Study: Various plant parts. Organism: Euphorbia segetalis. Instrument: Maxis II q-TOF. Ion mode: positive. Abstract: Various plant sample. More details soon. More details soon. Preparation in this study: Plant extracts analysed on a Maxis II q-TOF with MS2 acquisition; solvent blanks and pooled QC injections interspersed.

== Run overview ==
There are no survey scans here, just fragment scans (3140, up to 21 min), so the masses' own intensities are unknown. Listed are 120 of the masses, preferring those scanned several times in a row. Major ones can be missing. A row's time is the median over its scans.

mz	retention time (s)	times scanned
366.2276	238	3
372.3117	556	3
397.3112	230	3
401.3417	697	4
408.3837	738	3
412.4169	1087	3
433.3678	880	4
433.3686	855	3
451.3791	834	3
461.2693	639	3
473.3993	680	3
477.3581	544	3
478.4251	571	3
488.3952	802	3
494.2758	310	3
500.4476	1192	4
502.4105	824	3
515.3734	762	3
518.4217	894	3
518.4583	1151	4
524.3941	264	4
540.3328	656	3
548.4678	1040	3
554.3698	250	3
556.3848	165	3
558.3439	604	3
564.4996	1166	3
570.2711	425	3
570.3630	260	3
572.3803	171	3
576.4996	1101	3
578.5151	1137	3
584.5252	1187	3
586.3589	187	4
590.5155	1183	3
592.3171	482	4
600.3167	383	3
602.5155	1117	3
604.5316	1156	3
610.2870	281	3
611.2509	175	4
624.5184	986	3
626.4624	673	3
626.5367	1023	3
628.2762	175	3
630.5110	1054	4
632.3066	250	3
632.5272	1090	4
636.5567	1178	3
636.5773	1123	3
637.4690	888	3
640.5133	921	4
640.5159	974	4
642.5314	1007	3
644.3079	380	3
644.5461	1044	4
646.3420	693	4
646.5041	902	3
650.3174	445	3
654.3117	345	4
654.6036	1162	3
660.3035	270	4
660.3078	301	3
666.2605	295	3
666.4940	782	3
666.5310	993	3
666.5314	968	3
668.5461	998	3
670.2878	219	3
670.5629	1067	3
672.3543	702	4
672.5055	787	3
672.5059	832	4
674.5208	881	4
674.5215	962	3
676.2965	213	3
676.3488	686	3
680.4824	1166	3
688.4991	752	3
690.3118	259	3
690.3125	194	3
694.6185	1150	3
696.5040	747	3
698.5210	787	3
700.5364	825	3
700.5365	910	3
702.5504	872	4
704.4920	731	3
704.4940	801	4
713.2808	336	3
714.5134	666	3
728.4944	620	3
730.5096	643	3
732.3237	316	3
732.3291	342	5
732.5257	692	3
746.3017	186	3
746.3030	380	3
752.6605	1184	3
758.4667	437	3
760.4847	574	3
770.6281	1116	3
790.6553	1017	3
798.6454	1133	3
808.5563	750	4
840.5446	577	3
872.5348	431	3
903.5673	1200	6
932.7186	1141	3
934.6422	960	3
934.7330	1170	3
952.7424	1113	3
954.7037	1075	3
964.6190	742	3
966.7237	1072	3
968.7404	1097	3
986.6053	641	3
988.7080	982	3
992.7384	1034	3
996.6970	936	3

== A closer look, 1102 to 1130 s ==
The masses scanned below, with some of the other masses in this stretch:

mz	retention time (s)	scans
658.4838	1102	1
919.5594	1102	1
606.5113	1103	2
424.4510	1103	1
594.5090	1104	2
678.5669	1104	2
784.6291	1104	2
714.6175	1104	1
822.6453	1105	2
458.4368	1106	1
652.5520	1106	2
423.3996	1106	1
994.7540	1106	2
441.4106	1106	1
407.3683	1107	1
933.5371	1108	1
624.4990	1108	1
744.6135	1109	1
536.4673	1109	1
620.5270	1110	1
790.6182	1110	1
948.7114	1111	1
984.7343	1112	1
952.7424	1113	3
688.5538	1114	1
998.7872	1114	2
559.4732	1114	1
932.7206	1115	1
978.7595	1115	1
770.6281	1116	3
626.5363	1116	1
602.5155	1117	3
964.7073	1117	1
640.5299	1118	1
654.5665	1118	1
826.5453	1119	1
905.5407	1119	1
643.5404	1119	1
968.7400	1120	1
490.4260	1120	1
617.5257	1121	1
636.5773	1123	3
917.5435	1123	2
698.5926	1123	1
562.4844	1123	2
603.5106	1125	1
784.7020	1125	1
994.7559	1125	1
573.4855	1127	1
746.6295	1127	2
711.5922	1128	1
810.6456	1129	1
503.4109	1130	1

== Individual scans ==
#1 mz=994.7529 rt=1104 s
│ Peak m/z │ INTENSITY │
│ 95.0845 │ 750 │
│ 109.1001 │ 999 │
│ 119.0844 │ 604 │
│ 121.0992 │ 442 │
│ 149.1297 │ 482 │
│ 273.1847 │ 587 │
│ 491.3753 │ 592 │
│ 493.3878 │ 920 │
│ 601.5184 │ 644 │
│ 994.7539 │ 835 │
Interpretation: Assigned ions: 493.3878 C30H53O5+, 109.1001 C8H13+, 95.0845 C7H11+. Tentative composition C57H104NO12+.

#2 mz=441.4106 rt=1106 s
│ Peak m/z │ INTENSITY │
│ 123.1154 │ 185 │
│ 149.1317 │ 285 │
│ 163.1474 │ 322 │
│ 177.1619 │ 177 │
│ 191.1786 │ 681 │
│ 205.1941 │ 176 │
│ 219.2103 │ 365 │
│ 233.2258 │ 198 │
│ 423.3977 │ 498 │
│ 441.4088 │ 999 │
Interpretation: Assigned product ions: 423.3977 C31H51+, 219.2103 C16H27+, 191.1786 C14H23+, 163.1474 C12H19+. Ion formula C31H53O+; adduct and structure open. Class: Prenol lipids.

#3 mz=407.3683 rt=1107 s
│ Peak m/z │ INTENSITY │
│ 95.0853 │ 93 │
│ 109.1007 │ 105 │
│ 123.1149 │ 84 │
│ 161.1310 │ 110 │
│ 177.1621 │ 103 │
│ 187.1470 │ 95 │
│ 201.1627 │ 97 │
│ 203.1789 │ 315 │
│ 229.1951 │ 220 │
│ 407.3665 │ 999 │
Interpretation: Tentative composition C30H47+. This ion alone may not settle the call.

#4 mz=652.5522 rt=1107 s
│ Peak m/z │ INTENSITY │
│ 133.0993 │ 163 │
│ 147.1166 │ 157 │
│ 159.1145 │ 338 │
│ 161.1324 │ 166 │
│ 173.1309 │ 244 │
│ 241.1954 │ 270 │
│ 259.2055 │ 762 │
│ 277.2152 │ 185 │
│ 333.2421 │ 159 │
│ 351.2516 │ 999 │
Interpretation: Assigned ions: 351.2516 C21H35O4+, 277.2152 C18H29O2+, 259.2055 C18H27O+, 241.1954 C18H25+. Tentative composition C39H74NO6+.

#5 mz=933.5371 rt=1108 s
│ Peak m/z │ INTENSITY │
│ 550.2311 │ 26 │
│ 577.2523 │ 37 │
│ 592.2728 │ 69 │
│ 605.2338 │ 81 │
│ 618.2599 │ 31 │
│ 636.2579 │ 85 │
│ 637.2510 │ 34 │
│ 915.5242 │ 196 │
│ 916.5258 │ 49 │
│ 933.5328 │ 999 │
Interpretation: Losses from the precursor: H2O to 915.5242.

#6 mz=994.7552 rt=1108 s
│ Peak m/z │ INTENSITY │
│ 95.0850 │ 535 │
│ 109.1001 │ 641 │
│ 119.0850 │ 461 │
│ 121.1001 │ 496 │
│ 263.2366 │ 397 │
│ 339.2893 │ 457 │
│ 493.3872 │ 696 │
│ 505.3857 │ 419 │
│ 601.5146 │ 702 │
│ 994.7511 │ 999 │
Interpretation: Assigned ions: 601.5146 C39H69O4+, 493.3872 C30H53O5+. Tentative composition C57H104NO12+.

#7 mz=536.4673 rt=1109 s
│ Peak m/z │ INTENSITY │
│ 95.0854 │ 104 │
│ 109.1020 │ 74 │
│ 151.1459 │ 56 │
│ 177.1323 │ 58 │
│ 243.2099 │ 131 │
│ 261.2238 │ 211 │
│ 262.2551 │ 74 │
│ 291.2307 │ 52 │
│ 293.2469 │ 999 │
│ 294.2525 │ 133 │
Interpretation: Fragment formulas: 293.2469 C19H33O2+, 291.2307 C19H31O2+, 243.2099 C18H27+, 95.0854 C7H11+. Tentative composition C33H62NO4+.
Ranked candidates for C33H58O4 [M+NH4]+:
3-alahpda [dmed-fahfa], CCC=CCC=CCC=CCCCCCCCC(=O)OC(CCCCCCCCCCCC)CC(=O)O 5%
CCC=CCC=CCC=CCCCCCCCC(=O)OC(CCCCCCCC)CCCCCC(=O)O 4%
CCC=CCC=CCC=CCCCCCCCC(=O)OC(CCCC)CCCCCCCCCC(=O)O 3%
other 88%

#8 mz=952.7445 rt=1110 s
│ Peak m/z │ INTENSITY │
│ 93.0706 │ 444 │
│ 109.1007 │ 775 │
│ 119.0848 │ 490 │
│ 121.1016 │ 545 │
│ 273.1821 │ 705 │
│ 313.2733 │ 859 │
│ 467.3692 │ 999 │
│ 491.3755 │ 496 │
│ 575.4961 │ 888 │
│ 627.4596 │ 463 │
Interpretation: Low-mass fragments fit 119.0848 C9H11+, 109.1007 C8H13+.

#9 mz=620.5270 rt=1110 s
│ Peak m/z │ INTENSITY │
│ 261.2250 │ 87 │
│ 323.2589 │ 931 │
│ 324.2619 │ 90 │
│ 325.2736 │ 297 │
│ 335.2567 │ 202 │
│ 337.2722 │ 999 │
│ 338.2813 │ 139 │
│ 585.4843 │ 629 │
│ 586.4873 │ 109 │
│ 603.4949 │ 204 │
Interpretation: Fragment formulas: 603.4949 C38H67O5+, 585.4843 C38H65O4+, 337.2722 C21H37O3+, 335.2567 C21H35O3+, 325.2736 C20H37O3+. Ion formula C38H70NO5+; adduct and structure open.

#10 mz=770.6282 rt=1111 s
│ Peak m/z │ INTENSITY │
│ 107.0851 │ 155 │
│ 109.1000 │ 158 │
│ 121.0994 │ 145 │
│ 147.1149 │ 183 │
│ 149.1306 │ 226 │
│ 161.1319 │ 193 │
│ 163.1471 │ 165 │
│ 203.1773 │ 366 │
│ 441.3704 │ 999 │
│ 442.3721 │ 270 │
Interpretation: Low-mass fragments fit 163.1471 C12H19+, 161.1319 C12H17+, 107.0851 C8H11+.

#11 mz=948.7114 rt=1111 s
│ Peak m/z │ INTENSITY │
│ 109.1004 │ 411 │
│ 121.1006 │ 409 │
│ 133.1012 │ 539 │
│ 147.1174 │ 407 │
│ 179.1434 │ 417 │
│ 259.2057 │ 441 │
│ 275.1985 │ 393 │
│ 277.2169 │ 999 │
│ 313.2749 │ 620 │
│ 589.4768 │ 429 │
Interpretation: Low-mass fragments fit 109.1004 C8H13+.

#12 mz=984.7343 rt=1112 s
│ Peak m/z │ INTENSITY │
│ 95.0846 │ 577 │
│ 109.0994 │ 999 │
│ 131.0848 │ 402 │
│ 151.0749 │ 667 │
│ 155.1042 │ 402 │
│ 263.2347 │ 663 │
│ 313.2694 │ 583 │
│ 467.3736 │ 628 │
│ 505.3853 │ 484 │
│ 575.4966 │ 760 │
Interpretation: Low-mass fragments fit 131.0848 C10H11+, 95.0846 C7H11+.

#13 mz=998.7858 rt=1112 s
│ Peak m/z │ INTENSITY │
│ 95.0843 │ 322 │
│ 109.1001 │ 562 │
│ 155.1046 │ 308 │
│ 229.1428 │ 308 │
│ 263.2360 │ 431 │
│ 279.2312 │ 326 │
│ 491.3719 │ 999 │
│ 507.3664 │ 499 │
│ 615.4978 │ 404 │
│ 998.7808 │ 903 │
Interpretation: Unknown.

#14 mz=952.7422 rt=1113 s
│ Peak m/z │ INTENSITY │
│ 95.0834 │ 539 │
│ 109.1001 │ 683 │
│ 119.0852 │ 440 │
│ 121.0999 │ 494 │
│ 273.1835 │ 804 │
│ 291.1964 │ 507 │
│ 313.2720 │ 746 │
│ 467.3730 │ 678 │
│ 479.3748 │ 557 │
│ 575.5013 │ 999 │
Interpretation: Low-mass fragments fit 119.0852 C9H11+.

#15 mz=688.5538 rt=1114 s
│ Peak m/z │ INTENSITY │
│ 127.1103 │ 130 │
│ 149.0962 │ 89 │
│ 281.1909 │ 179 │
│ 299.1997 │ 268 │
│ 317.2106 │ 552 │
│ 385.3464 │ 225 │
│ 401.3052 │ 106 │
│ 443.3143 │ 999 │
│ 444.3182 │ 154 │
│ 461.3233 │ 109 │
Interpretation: Low-mass fragments fit 149.0962 C10H13O+.

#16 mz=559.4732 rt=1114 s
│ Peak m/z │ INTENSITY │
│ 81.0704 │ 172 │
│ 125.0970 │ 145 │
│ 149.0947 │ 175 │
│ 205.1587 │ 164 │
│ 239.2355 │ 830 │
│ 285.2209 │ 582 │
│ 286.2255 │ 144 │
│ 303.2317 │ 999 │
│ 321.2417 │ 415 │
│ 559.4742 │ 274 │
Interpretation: Assigned product ions: 321.2417 C20H33O3+, 303.2317 C20H31O2+, 285.2209 C20H29O+, 239.2355 C16H31O+, 205.1587 C14H21O+, 81.0704 C6H9+. Tentative composition C36H63O4+.

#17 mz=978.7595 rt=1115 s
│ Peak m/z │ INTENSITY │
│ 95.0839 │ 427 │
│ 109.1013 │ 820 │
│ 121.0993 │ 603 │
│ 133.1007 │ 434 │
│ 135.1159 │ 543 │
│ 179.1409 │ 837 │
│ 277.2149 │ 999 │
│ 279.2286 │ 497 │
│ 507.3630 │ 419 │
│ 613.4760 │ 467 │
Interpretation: Low-mass fragments fit 135.1159 C10H15+, 109.1013 C8H13+.

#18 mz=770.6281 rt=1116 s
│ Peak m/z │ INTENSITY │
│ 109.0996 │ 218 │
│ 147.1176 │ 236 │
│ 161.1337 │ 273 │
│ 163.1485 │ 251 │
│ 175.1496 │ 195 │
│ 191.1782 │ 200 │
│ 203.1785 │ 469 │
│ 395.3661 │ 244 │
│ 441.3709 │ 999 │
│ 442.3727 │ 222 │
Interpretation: Low-mass fragments fit 163.1485 C12H19+.

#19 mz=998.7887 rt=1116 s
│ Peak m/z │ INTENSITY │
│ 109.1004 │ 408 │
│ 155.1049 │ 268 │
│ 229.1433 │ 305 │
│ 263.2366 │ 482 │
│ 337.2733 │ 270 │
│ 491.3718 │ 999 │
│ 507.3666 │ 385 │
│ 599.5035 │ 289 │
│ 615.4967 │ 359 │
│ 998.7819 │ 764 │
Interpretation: Low-mass fragments fit 109.1004 C8H13+.

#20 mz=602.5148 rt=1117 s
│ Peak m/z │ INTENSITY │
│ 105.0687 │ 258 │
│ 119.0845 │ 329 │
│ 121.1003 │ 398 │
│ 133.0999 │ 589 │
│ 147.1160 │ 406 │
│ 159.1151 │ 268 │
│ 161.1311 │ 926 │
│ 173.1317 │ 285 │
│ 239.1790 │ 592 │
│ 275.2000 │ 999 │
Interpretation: Assigned product ions: 275.2000 C18H27O2+, 161.1311 C12H17+. [M+NH4]+ of C38H64O4; a weak lead is CCC=CCC=CCC=CCC=CCC=CCCCC(=O)OC(CCCCCCCCC)CCCCCCCC(=O)O or something close to it.

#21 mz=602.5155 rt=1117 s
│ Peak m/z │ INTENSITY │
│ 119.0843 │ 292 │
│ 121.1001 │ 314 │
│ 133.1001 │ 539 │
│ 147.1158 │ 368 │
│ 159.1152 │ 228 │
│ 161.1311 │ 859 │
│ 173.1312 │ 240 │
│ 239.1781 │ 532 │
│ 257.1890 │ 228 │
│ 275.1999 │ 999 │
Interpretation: [M+NH4]+ of C38H64O4; a weak lead is CCC=CCC=CCC=CCC=CCC=CCCCC(=O)OC(CCCCCCCCC)CCCCCCCC(=O)O or something close to it.

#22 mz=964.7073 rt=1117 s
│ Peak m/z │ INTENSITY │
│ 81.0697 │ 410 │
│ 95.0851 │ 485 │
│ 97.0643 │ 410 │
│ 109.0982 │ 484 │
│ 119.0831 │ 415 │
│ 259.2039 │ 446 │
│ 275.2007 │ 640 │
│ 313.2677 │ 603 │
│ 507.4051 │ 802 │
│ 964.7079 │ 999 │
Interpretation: Low-mass fragments fit 95.0851 C7H11+, 81.0697 C6H9+.

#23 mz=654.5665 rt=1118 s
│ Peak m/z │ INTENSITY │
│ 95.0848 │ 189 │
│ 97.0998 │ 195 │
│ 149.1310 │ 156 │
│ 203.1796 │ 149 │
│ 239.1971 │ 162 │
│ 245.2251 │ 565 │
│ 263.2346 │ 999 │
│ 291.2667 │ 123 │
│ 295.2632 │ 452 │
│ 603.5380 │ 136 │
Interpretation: Fragments: 295.2632 C19H35O2+, 245.2251 C18H29+, 95.0848 C7H11+. Tentative composition C39H76NO6+.

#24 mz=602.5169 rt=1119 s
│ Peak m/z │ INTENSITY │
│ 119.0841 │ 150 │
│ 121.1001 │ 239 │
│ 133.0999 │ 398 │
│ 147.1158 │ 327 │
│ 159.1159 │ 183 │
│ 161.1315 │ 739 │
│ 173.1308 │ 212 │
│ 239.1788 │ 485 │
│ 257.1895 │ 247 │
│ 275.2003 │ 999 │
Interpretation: Assigned ions: 275.2003 C18H27O2+, 239.1788 C18H23+, 161.1315 C12H17+. [M+NH4]+ of C38H64O4; a weak lead is CCC=CCC=CCC=CCC=CCC=CCCCC(=O)OC(CCCCCCCCC)CCCCCCCC(=O)O or something close to it.

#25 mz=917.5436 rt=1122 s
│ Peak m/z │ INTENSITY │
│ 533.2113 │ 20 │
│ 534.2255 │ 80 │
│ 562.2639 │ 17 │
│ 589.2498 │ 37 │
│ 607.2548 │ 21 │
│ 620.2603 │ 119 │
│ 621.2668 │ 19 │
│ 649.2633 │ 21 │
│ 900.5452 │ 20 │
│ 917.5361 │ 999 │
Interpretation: Unassigned.

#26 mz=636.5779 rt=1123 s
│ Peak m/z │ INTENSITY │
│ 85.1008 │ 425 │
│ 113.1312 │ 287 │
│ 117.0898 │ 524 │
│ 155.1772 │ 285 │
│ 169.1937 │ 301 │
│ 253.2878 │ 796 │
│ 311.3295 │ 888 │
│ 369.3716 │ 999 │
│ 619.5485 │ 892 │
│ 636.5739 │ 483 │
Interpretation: Losses from the precursor: NH3 to 619.5485. Low-mass fragments fit 85.1008 C6H13+.

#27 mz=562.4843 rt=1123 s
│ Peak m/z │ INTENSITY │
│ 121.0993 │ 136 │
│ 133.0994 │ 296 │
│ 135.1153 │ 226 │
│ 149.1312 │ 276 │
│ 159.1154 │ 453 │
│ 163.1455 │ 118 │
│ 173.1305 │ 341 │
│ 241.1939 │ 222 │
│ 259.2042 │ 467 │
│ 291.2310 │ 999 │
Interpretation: Not annotated.

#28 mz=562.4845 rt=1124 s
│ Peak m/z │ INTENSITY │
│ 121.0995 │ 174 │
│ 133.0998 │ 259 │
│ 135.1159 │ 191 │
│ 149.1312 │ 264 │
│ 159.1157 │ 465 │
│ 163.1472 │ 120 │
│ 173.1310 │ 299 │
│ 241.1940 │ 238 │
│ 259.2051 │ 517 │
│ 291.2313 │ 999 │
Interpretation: Assigned ions: 291.2313 C19H31O2+, 259.2051 C18H27O+. [M+NH4]+ of C35H60O4; a weak lead is CCC=CCC=CCC=CCC=CCCCCC(=O)OC(CCCCCCCCC)CCCCCCC(=O)O or something close to it. Class: Fatty Acyls.

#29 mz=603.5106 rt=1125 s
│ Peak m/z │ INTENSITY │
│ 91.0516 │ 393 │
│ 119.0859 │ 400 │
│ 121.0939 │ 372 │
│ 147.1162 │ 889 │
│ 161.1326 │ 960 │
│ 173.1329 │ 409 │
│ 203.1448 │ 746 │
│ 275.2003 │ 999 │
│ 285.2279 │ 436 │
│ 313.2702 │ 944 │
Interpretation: Ion formula C37H67N2O4+; adduct and structure open. This ion alone may not settle the call.

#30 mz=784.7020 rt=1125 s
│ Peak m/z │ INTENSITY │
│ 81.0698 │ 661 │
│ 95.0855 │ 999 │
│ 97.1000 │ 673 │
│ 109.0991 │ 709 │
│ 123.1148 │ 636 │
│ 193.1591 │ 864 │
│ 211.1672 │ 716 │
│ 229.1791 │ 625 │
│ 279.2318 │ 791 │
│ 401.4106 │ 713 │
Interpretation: Low-mass fragments fit 95.0855 C7H11+, 81.0698 C6H9+.

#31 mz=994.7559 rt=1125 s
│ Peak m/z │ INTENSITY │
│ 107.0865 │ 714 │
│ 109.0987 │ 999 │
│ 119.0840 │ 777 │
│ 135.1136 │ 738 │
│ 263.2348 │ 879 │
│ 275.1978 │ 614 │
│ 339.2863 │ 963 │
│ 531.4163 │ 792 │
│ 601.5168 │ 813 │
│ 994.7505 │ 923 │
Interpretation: Tentative composition C57H104NO12+.

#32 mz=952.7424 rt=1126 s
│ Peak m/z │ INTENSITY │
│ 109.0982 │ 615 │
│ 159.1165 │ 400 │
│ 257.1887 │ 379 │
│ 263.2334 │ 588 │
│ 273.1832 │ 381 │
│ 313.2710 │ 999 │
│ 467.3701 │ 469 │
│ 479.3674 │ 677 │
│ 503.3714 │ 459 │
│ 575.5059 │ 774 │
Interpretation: Low-mass fragments fit 159.1165 C12H15+.

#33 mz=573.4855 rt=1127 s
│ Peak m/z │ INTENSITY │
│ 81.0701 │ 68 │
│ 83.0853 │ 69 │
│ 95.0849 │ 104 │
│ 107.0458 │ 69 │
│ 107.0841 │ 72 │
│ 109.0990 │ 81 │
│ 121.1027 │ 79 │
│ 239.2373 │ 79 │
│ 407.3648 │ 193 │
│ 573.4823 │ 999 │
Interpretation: Low-mass fragments fit 95.0849 C7H11+, 83.0853 C6H11+, 81.0701 C6H9+.

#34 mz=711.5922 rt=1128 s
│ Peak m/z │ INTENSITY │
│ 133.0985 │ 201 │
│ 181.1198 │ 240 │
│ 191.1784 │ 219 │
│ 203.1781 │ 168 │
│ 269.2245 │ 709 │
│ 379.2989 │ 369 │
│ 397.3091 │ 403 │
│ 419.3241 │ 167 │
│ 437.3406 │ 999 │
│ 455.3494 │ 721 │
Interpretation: Assigned product ions: 455.3494 C30H47O3+, 437.3406 C30H45O2+, 397.3091 C27H41O2+, 379.2989 C27H39O+, 269.2245 C20H29+, 191.1784 C14H23+. Tentative composition C46H79O5+.

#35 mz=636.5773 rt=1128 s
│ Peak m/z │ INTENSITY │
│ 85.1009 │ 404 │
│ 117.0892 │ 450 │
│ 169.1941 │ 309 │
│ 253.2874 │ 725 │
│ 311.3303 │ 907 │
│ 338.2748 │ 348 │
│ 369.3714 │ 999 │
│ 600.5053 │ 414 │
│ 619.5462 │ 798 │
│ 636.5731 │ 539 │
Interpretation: Low-mass fragments fit 169.1941 C12H25+, 85.1009 C6H13+.

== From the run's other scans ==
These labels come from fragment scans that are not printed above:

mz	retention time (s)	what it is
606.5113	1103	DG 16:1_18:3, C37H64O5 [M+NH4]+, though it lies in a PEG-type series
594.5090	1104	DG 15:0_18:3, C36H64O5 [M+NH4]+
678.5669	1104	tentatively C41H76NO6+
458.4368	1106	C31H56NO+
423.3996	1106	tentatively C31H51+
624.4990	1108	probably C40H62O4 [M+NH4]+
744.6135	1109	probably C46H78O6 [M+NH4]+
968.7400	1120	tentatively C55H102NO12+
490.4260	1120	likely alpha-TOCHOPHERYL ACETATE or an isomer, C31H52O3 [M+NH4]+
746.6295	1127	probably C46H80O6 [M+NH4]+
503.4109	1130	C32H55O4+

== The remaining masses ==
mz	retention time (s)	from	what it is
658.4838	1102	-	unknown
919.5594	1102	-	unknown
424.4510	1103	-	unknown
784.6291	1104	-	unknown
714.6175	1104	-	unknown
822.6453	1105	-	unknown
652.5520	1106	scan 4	tentatively C39H74NO6+
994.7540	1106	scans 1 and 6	tentatively C57H104NO12+
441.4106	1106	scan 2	C31H53O+
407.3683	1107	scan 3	tentatively C30H47+
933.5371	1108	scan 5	unknown
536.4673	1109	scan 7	tentatively C33H62NO4+
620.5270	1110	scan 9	C38H70NO5+
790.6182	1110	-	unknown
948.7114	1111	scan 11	unknown
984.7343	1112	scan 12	unknown
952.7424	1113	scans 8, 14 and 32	unknown
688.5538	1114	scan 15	unknown
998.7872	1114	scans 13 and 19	unknown
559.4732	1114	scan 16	tentatively C36H63O4+
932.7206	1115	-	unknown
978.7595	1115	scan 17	unknown
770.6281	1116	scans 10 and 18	unknown
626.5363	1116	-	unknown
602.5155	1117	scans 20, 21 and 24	tentatively CCC=CCC=CCC=CCC=CCC=CCCCC(=O)OC(CCCCCCCCC)CCCCCCCC(=O)O or an isomer, C38H64O4 [M+NH4]+
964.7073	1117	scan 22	unknown
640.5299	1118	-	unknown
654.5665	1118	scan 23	tentatively C39H76NO6+
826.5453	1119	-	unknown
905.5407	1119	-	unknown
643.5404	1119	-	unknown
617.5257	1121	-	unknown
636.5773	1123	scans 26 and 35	unknown
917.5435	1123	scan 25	unknown
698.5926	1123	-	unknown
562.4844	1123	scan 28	tentatively CCC=CCC=CCC=CCC=CCCCCC(=O)OC(CCCCCCCCC)CCCCCCC(=O)O or an isomer, C35H60O4 [M+NH4]+, though it lies in a PEG-type series
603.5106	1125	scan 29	probably C37H67N2O4+
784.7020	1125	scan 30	unknown
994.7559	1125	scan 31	tentatively C57H104NO12+
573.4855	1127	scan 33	unknown
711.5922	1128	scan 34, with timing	probably [M+H-H2O]+ of the molecule that gives 746.6295 (C46H80O6)
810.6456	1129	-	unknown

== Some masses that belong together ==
- At 1127 s, 2 masses probably come from one molecule, C46H80O6: 746.6295 [M+NH4]+ and 711.5922 [M+H-H2O]+.